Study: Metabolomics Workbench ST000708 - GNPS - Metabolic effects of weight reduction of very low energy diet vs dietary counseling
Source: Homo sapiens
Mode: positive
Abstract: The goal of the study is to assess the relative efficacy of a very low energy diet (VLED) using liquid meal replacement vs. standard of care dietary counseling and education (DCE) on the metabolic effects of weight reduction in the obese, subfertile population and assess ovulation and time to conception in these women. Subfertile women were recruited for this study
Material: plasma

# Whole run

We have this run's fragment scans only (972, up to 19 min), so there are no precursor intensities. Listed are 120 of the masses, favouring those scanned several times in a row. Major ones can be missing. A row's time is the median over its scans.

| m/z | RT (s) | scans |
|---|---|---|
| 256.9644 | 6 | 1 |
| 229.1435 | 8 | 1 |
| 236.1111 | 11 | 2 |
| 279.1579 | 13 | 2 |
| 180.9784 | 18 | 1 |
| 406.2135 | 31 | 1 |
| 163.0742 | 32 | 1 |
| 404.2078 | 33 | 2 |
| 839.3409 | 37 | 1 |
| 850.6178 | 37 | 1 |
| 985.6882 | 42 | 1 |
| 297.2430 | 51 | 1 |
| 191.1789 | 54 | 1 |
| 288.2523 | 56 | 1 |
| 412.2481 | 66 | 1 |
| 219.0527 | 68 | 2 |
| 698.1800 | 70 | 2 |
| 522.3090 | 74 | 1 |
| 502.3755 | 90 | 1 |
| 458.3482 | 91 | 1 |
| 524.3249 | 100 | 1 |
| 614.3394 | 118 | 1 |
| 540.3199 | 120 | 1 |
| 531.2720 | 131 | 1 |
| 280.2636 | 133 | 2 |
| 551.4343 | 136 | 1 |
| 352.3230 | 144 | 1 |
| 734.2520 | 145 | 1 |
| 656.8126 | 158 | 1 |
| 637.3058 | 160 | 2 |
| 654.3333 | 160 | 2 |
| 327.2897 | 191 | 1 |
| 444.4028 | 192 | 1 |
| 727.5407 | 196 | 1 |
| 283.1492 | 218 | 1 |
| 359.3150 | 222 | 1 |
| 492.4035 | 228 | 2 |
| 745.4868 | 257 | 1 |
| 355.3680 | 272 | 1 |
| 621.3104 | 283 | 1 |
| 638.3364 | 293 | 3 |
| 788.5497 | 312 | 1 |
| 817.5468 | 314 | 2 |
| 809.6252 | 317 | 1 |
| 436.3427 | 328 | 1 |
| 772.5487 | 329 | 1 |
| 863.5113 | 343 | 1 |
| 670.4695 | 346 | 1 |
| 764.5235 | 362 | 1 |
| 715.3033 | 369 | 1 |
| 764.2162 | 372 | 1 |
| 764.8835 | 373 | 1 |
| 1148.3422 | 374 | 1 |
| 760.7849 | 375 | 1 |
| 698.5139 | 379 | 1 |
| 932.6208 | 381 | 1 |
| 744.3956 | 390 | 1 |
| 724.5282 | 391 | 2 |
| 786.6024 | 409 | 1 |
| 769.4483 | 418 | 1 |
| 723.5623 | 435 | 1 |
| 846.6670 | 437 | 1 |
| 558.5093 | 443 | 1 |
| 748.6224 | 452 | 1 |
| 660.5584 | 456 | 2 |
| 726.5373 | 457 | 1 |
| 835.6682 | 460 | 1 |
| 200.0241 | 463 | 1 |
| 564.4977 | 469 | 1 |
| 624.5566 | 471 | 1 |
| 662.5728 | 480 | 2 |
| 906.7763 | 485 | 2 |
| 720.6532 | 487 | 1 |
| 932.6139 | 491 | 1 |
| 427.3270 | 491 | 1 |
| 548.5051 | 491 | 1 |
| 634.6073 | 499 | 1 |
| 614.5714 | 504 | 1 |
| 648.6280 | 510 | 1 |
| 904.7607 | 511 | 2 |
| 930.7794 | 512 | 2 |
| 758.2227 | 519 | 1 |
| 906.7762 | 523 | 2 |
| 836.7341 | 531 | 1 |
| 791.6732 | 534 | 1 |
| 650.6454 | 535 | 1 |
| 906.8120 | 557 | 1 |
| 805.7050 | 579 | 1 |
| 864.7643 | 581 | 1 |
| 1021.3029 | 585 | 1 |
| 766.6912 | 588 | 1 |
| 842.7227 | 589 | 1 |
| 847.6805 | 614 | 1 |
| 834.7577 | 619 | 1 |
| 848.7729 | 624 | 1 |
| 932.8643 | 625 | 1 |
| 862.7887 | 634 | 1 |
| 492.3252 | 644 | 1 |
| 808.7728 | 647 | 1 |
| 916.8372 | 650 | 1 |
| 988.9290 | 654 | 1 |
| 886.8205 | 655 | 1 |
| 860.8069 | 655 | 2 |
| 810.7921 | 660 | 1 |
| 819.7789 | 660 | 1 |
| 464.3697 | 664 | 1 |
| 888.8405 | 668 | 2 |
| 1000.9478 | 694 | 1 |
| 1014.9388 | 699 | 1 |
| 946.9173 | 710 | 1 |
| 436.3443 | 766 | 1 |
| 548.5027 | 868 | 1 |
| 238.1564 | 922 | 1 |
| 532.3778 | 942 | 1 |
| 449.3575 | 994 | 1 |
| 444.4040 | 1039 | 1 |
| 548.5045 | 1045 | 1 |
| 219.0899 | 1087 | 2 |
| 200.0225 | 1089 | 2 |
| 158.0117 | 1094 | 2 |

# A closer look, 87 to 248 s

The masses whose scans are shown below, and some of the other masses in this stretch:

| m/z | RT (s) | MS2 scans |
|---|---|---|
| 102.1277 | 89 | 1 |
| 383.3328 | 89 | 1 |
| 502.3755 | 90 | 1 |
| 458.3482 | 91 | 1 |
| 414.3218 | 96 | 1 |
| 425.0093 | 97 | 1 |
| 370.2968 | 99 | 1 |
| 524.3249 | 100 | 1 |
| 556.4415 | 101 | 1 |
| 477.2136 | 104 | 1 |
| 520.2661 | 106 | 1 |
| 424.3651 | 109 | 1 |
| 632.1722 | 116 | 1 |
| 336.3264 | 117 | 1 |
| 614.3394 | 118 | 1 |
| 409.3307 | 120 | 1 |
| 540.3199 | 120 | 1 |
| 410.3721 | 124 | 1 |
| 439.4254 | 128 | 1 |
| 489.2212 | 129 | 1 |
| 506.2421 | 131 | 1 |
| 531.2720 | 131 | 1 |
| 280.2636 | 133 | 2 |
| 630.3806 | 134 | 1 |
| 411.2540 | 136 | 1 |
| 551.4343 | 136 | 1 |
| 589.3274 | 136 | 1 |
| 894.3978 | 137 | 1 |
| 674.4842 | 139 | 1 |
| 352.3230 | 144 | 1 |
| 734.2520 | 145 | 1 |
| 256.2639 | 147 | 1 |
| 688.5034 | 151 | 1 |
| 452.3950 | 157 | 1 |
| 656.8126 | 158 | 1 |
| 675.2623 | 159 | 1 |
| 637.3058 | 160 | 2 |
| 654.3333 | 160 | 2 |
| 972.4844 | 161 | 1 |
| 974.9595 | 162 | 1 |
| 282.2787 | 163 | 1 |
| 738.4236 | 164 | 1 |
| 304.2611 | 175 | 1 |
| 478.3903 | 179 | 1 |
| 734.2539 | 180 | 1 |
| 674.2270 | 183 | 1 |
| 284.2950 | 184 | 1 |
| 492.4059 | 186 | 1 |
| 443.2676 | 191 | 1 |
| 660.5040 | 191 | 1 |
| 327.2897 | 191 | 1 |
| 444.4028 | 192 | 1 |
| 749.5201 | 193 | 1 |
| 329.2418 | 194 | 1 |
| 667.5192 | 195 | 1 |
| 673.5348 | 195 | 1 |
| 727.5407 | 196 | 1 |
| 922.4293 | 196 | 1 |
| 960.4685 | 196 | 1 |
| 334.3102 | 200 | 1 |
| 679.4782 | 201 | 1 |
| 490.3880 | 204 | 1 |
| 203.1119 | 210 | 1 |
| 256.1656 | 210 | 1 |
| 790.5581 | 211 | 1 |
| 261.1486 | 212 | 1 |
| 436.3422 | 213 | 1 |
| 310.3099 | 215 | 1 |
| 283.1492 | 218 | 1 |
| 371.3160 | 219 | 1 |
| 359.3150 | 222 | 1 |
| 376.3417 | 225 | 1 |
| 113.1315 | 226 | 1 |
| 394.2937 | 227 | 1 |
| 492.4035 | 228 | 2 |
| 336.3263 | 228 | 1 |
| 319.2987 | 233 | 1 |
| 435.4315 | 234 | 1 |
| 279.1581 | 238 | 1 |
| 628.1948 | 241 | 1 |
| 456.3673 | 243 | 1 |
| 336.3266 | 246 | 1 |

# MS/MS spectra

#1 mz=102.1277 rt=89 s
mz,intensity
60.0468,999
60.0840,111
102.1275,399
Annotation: Best ion formula, uncertain: C6H16N+.

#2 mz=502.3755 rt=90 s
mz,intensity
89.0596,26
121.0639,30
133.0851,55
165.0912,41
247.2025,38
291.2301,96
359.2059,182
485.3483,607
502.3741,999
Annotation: Ion C27H52NO7+, likely [M+NH4]+ of C27H48O7; structure open. Class: Benzene and substituted derivatives.
Annotated peaks: 502.3741: C27H52NO7+ (precursor); 485.3483: C27H49O7+ (loss of NH3); 359.2059: C18H31O7+; 165.0912: C10H13O2+; 121.0639: C8H9O+
Candidates for C27H48O7 [M+NH4]+, with the chance of each: CCCCCCC(C)(C)c1ccc(OCCOCCOCCOCCOCCOCCO)cc1: 13%; CCCCCCCCCc1ccc(OCCOCCOCCOCCOCCOCCO)cc1: 12%; none of these: 75%

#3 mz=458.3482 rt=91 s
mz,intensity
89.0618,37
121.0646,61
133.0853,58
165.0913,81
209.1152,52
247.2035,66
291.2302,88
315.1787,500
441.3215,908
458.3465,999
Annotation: Ion C25H48NO6+, likely [M+NH4]+ of C25H44O6; structure open. Class: Benzene and substituted derivatives.
Annotated peaks: 458.3465: C25H48NO6+ (precursor); 441.3215: C25H45O6+ (loss of NH3); 315.1787: C16H27O6+; 165.0913: C10H13O2+; 121.0646: C8H9O+
Candidates for C25H44O6 [M+NH4]+, with the chance of each: CCCCCCC(C)(C)c1ccc(OCCOCCOCCOCCOCCO)cc1: 50%; CCCCCCCCCc1ccc(OCCOCCOCCOCCOCCO)cc1: 6%; CCC(C)CCC(CC)c1ccc(OCCOCCOCCOCCOCCO)cc1: 4%; CCCCCC(C)(CC)c1ccc(OCCOCCOCCOCCOCCO)cc1: 4%; none of these: 36%

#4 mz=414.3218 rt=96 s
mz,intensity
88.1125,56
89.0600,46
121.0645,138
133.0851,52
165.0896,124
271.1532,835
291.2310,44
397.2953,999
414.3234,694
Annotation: Ion formula C23H44NO5+; adduct and structure open.
Annotated peaks: 414.3234: C23H44NO5+ (precursor); 397.2953: C23H41O5+ (loss of NH3); 271.1532: C14H23O5+; 121.0645: C8H9O+

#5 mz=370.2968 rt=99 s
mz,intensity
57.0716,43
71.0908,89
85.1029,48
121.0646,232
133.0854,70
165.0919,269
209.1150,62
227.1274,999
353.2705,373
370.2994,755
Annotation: [M+NH4]+ of C21H36O4. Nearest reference: MG 18:3; the fit is partial. The chain is known only by its carbons and double bonds. Compound class: monoacylglycerol.
Annotated peaks: 227.1274: C12H19O4+; 165.0919: C10H13O2+; 121.0646: C8H9O+

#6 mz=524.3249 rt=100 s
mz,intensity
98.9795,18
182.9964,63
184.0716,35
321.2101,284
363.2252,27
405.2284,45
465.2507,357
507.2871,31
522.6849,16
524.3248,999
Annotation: Precursor loses C3H9N to 465.2507. Ranked ion formulas (unconfirmed): C25H50NO8S+ 0.19.

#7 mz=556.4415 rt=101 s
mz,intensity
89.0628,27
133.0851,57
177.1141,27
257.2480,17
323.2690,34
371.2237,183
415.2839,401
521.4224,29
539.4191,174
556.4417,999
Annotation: Ion formula C28H62NO9+; adduct and structure open. A better scan would help confirm this.

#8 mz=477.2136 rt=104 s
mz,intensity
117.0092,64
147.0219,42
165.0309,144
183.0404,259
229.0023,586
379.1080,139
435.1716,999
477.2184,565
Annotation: Best ion formula, uncertain: C22H39O7P2+. Class: Benzene and substituted derivatives.
Annotated peaks: 477.2184: C22H39O7P2+ (precursor); 435.1716: C19H33O7P2+ (loss of C3H6); 379.1080: C15H25O7P2+ (loss of C7H14); 229.0023: C5H11O6P2+; 165.0309: C5H10O4P+

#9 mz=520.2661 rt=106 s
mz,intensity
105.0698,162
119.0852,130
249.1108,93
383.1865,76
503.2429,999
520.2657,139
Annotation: Best ion formula, uncertain: C31H38NO6+.
Annotated peaks: 520.2657: C31H38NO6+ (precursor); 503.2429: C31H35O6+ (loss of NH3); 383.1865: C23H27O5+; 249.1108: C14H17O4+; 119.0852: C9H11+; 105.0698: C8H9+

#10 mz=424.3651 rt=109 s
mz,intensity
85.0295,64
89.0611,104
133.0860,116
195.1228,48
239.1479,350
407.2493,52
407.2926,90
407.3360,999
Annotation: [M+NH4]+ of C22H46O6; probably Laureth-5, CCCCCCCCCCCCOCCOCCOCCOCCOCCO or a near isomer. Class: Organooxygen compounds.
Annotated peaks: 407.3360: C22H47O6+ (loss of NH3); 239.1479: C10H23O6+; 195.1228: C8H19O5+; 85.0295: C4H5O2+

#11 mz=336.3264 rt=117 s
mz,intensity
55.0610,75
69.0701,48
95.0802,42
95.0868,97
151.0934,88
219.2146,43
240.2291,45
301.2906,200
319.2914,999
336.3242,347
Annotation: Best ion formula, uncertain: C22H42NO+.

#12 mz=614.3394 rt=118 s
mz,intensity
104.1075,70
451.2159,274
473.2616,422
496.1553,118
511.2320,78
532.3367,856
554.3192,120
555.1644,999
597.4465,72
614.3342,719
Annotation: Precursor loses C2H4O2 to 554.3192. Low-mass fragments fit 104.1075 C5H14NO+.

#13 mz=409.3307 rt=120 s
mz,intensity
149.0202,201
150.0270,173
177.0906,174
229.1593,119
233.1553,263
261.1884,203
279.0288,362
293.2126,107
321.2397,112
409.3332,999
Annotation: Best ion formula, uncertain: C25H45O4+. A better scan would help confirm this.

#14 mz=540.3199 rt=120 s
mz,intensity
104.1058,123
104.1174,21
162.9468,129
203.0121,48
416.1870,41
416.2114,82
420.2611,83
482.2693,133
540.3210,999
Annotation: Low-mass fragments fit 104.1174 C4H14N3+, 104.1058 C5H14NO+. Commonly read as 104.1058 (choline), though other structures fit.

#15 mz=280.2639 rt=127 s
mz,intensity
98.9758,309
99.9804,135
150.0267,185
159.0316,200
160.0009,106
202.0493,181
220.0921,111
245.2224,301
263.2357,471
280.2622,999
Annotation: Ion formula C18H34NO+; adduct and structure open.

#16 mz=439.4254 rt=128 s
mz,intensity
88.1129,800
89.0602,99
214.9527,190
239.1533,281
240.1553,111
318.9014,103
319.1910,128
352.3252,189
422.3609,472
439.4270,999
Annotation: Best ion formula, uncertain: C27H55N2O2+.

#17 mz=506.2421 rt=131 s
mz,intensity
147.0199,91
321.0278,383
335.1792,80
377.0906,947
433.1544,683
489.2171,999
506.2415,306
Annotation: Ion C23H42NO7P2+, likely [M+NH4]+ of C23H38O7P2; structure open.
Annotated peaks: 506.2415: C23H42NO7P2+ (precursor); 489.2171: C23H39O7P2+ (loss of NH3); 433.1544: C19H31O7P2+ (loss of C4H11N); 377.0906: C15H23O7P2+; 321.0278: C11H15O7P2+; 147.0199: C5H8O3P+
Candidates for C23H38O7P2 [M+NH4]+, with the chance of each: CC(C)(C)c1cc(C(C)(C)C)c(OP2OCC3(CO2)COP(=O)(O)OC3)c(C(C)(C)C)c1 (in silico): 18%; none of these: 82%

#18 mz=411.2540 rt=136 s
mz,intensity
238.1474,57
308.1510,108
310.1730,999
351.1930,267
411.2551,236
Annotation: Ranked ion formulas (unconfirmed): C26H35O4+ 0.63. If right, neutral C26H34O4, [M+H]+.

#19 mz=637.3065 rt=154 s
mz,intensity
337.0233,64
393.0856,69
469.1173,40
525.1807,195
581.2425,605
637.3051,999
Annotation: Best ion formula, uncertain: C33H51O8P2+. This ion alone may not settle the call.
Annotated peaks: 637.3051: C33H51O8P2+ (precursor); 581.2425: C29H43O8P2+ (loss of C4H8); 525.1807: C25H35O8P2+; 469.1173: C21H27O8P2+; 393.0856: C15H23O8P2+

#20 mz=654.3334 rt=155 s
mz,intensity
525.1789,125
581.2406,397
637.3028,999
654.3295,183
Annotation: Best ion formula, uncertain: C33H54NO8P2+.
Annotated peaks: 654.3295: C33H54NO8P2+ (precursor); 637.3028: C33H51O8P2+ (loss of NH3); 581.2406: C29H43O8P2+ (loss of C4H11N); 525.1789: C25H35O8P2+
Candidates for C33H50O8P2 [M+NH4]+, with the chance of each: CC(C)(C)c1ccc(OP2(=O)OCC3(CO2)COP(=O)(Oc2ccc(C(C)(C)C)cc2C(C)(C)C)OC3)c(C(C)(C)C)c1: 38%; none of these: 62%

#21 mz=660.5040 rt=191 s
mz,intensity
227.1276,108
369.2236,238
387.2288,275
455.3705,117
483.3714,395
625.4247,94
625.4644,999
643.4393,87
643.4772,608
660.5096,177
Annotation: Best ion formula, uncertain: C36H70NO9+.
Annotated peaks: 660.5096: C36H70NO9+ (precursor); 643.4772: C36H67O9+ (loss of NH3); 625.4644: C36H65O8+ (loss of H2O + NH3); 455.3705: C27H51O5+; 227.1276: C12H19O4+

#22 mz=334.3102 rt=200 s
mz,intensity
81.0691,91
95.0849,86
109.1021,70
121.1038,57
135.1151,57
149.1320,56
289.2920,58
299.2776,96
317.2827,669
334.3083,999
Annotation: Ion formula C22H40NO+; adduct and structure open.
Annotated peaks: 334.3083: C22H40NO+ (precursor); 317.2827: C22H37O+ (loss of NH3); 149.1320: C11H17+; 109.1021: C8H13+; 95.0849: C7H11+; 81.0691: C6H9+

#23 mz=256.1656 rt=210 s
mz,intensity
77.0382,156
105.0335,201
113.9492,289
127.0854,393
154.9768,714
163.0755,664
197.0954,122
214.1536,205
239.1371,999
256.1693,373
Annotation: Best ion formula, uncertain: C12H22N3O3+.
Annotated peaks: 239.1371: C12H19N2O3+ (loss of NH3); 214.1536: C10H20N3O2+ (loss of C2H2O); 163.0755: C10H11O2+; 127.0854: C6H11N2O+; 105.0335: C7H5O+; 77.0382: C6H5+

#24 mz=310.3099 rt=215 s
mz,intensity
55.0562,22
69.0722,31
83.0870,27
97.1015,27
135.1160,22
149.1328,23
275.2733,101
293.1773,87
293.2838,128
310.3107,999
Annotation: Best ion formula, uncertain: C20H40NO+.
Annotated peaks: 310.3107: C20H40NO+ (precursor); 293.2838: C20H37O+ (loss of NH3); 275.2733: C20H35+ (loss of H2O + NH3); 149.1328: C11H17+; 135.1160: C10H15+; 97.1015: C7H13+

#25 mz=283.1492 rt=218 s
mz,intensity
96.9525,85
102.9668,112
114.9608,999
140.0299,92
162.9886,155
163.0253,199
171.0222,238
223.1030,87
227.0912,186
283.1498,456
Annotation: Ion C12H28O3PS+, likely [M+H]+ of C12H27O3PS; structure open.
Annotated peaks: 283.1498: C12H28O3PS+ (precursor); 114.9608: H4O3PS+
Candidates for C12H27O3PS [M+H]+, with the chance of each: CCCCOP(=S)(OCCCC)OCCCC: 16%; none of these: 84%

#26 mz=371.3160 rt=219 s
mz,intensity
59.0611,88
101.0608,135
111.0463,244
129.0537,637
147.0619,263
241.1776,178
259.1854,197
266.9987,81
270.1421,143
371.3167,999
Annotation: Ion formula C22H43O4+; adduct and structure open. A better scan would help confirm this.

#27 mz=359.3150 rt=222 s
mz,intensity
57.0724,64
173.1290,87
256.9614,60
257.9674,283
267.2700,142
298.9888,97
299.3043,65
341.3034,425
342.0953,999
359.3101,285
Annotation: Best ion formula, uncertain: C21H43O4+.

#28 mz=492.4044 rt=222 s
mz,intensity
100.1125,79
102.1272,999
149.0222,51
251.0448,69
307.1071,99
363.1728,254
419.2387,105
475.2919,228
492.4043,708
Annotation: Low-mass fragments fit 102.1272 C6H16N+, 100.1125 C6H14N+. Ranked ion formulas (unconfirmed): C30H54NO4+ 0.18.

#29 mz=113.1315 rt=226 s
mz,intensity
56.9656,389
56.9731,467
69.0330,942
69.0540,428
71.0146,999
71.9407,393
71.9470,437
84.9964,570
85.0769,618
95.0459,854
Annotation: Unassigned.

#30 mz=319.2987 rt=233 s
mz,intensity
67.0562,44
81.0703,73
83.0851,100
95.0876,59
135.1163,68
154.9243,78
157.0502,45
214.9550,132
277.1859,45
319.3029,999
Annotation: Low-mass fragments fit 135.1163 C10H15+, 83.0851 C6H11+, 81.0703 C6H9+.

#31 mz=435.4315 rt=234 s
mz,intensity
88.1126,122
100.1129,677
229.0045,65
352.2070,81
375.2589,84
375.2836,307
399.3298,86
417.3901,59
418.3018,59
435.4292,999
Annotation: Best ion formula, uncertain: C28H55N2O+. A better scan would help confirm this.
Annotated peaks: 435.4292: C28H55N2O+ (precursor); 100.1129: C6H14N+; 88.1126: C5H14N+

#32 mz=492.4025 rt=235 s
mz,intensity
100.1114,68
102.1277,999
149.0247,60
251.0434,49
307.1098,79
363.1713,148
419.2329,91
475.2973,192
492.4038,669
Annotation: Low-mass fragments fit 102.1277 C6H16N+, 100.1114 C6H14N+.

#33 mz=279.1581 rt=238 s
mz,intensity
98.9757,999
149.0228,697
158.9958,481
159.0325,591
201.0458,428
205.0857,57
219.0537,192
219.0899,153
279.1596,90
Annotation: Likely calcium adduct ion: CaC10H27N2O4+.

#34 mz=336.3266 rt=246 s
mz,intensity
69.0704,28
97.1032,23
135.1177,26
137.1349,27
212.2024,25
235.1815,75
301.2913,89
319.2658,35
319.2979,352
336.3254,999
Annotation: Best ion formula, uncertain: C22H42NO+.
Annotated peaks: 336.3254: C22H42NO+ (precursor); 319.2979: C22H39O+ (loss of NH3); 135.1177: C10H15+; 69.0704: C5H9+

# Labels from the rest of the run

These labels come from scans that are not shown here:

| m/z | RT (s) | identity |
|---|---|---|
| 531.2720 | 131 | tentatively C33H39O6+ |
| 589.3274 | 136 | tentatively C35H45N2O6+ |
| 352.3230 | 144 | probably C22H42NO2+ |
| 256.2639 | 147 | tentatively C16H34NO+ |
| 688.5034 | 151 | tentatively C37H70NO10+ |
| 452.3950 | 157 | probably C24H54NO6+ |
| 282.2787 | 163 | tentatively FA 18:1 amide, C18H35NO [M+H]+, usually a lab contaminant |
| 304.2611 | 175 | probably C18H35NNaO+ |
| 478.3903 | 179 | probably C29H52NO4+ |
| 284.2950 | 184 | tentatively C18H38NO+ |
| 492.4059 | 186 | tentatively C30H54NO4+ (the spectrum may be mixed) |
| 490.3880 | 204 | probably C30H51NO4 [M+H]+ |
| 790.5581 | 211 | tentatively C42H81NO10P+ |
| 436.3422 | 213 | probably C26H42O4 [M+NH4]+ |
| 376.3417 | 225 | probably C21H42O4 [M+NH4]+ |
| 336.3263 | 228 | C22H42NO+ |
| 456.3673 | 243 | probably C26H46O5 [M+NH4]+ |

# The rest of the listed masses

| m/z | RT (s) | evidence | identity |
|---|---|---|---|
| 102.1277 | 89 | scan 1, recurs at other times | tentatively C6H16N+ (perhaps background, or a peak's tail) |
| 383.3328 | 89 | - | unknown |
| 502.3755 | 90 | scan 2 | probably C27H48O7 [M+NH4]+ |
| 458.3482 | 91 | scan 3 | probably C25H44O6 [M+NH4]+ |
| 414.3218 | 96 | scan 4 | C23H44NO5+ |
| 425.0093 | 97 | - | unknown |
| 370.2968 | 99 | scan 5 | tentatively MG 18:3 or an isomer, C21H36O4 [M+NH4]+ |
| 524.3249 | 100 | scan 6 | unknown |
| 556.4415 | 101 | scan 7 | probably C28H62NO9+ |
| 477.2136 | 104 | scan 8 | tentatively C22H39O7P2+ |
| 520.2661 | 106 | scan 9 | tentatively C31H38NO6+ |
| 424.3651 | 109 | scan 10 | likely Laureth-5 or an isomer, C22H46O6 [M+NH4]+, usually a lab contaminant |
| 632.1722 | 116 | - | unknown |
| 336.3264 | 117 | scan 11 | tentatively C22H42NO+ |
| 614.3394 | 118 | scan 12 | unknown |
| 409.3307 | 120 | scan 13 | tentatively C25H45O4+ |
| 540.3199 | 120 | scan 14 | unknown |
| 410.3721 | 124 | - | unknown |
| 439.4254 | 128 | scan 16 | tentatively C27H55N2O2+ |
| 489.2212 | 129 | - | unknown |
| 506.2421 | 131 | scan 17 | probably C23H38O7P2 [M+NH4]+ |
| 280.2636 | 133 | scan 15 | probably C18H34NO+ |
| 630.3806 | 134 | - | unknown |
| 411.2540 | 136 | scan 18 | unknown |
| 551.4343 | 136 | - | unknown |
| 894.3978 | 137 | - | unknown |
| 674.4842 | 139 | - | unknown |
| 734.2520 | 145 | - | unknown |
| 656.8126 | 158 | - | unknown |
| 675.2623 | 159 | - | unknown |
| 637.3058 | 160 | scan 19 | tentatively C33H51O8P2+ |
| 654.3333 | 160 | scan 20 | tentatively C33H54NO8P2+ |
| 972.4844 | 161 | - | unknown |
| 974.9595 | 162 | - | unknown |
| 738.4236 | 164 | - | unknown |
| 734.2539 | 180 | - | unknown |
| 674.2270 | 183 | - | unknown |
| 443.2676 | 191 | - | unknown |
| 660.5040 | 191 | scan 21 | tentatively C36H70NO9+ |
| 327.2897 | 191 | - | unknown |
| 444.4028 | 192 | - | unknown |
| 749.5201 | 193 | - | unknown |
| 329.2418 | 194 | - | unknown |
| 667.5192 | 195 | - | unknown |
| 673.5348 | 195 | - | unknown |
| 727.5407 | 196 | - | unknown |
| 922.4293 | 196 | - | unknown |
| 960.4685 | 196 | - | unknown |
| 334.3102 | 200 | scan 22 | C22H40NO+ |
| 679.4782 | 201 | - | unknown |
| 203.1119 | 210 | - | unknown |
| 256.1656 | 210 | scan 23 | tentatively C12H22N3O3+ |
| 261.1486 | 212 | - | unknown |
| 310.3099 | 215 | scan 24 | tentatively C20H40NO+ |
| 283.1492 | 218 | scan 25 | probably C12H27O3PS [M+H]+ |
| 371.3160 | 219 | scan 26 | probably C22H43O4+ |
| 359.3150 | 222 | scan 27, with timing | probably [M+H]+ of the molecule that gives 376.3417 (C21H42O4) |
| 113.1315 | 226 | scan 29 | unknown |
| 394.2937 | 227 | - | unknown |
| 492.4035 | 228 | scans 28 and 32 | unknown |
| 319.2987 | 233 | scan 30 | unknown |
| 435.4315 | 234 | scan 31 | tentatively C28H55N2O+ |
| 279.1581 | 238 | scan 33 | probably a calcium adduct ion |
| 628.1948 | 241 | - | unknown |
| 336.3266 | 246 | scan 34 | tentatively C22H42NO+ |

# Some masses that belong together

- At 225 s, 2 masses probably come from one molecule, C21H42O4: 376.3417 [M+NH4]+ and 359.3150 [M+H]+.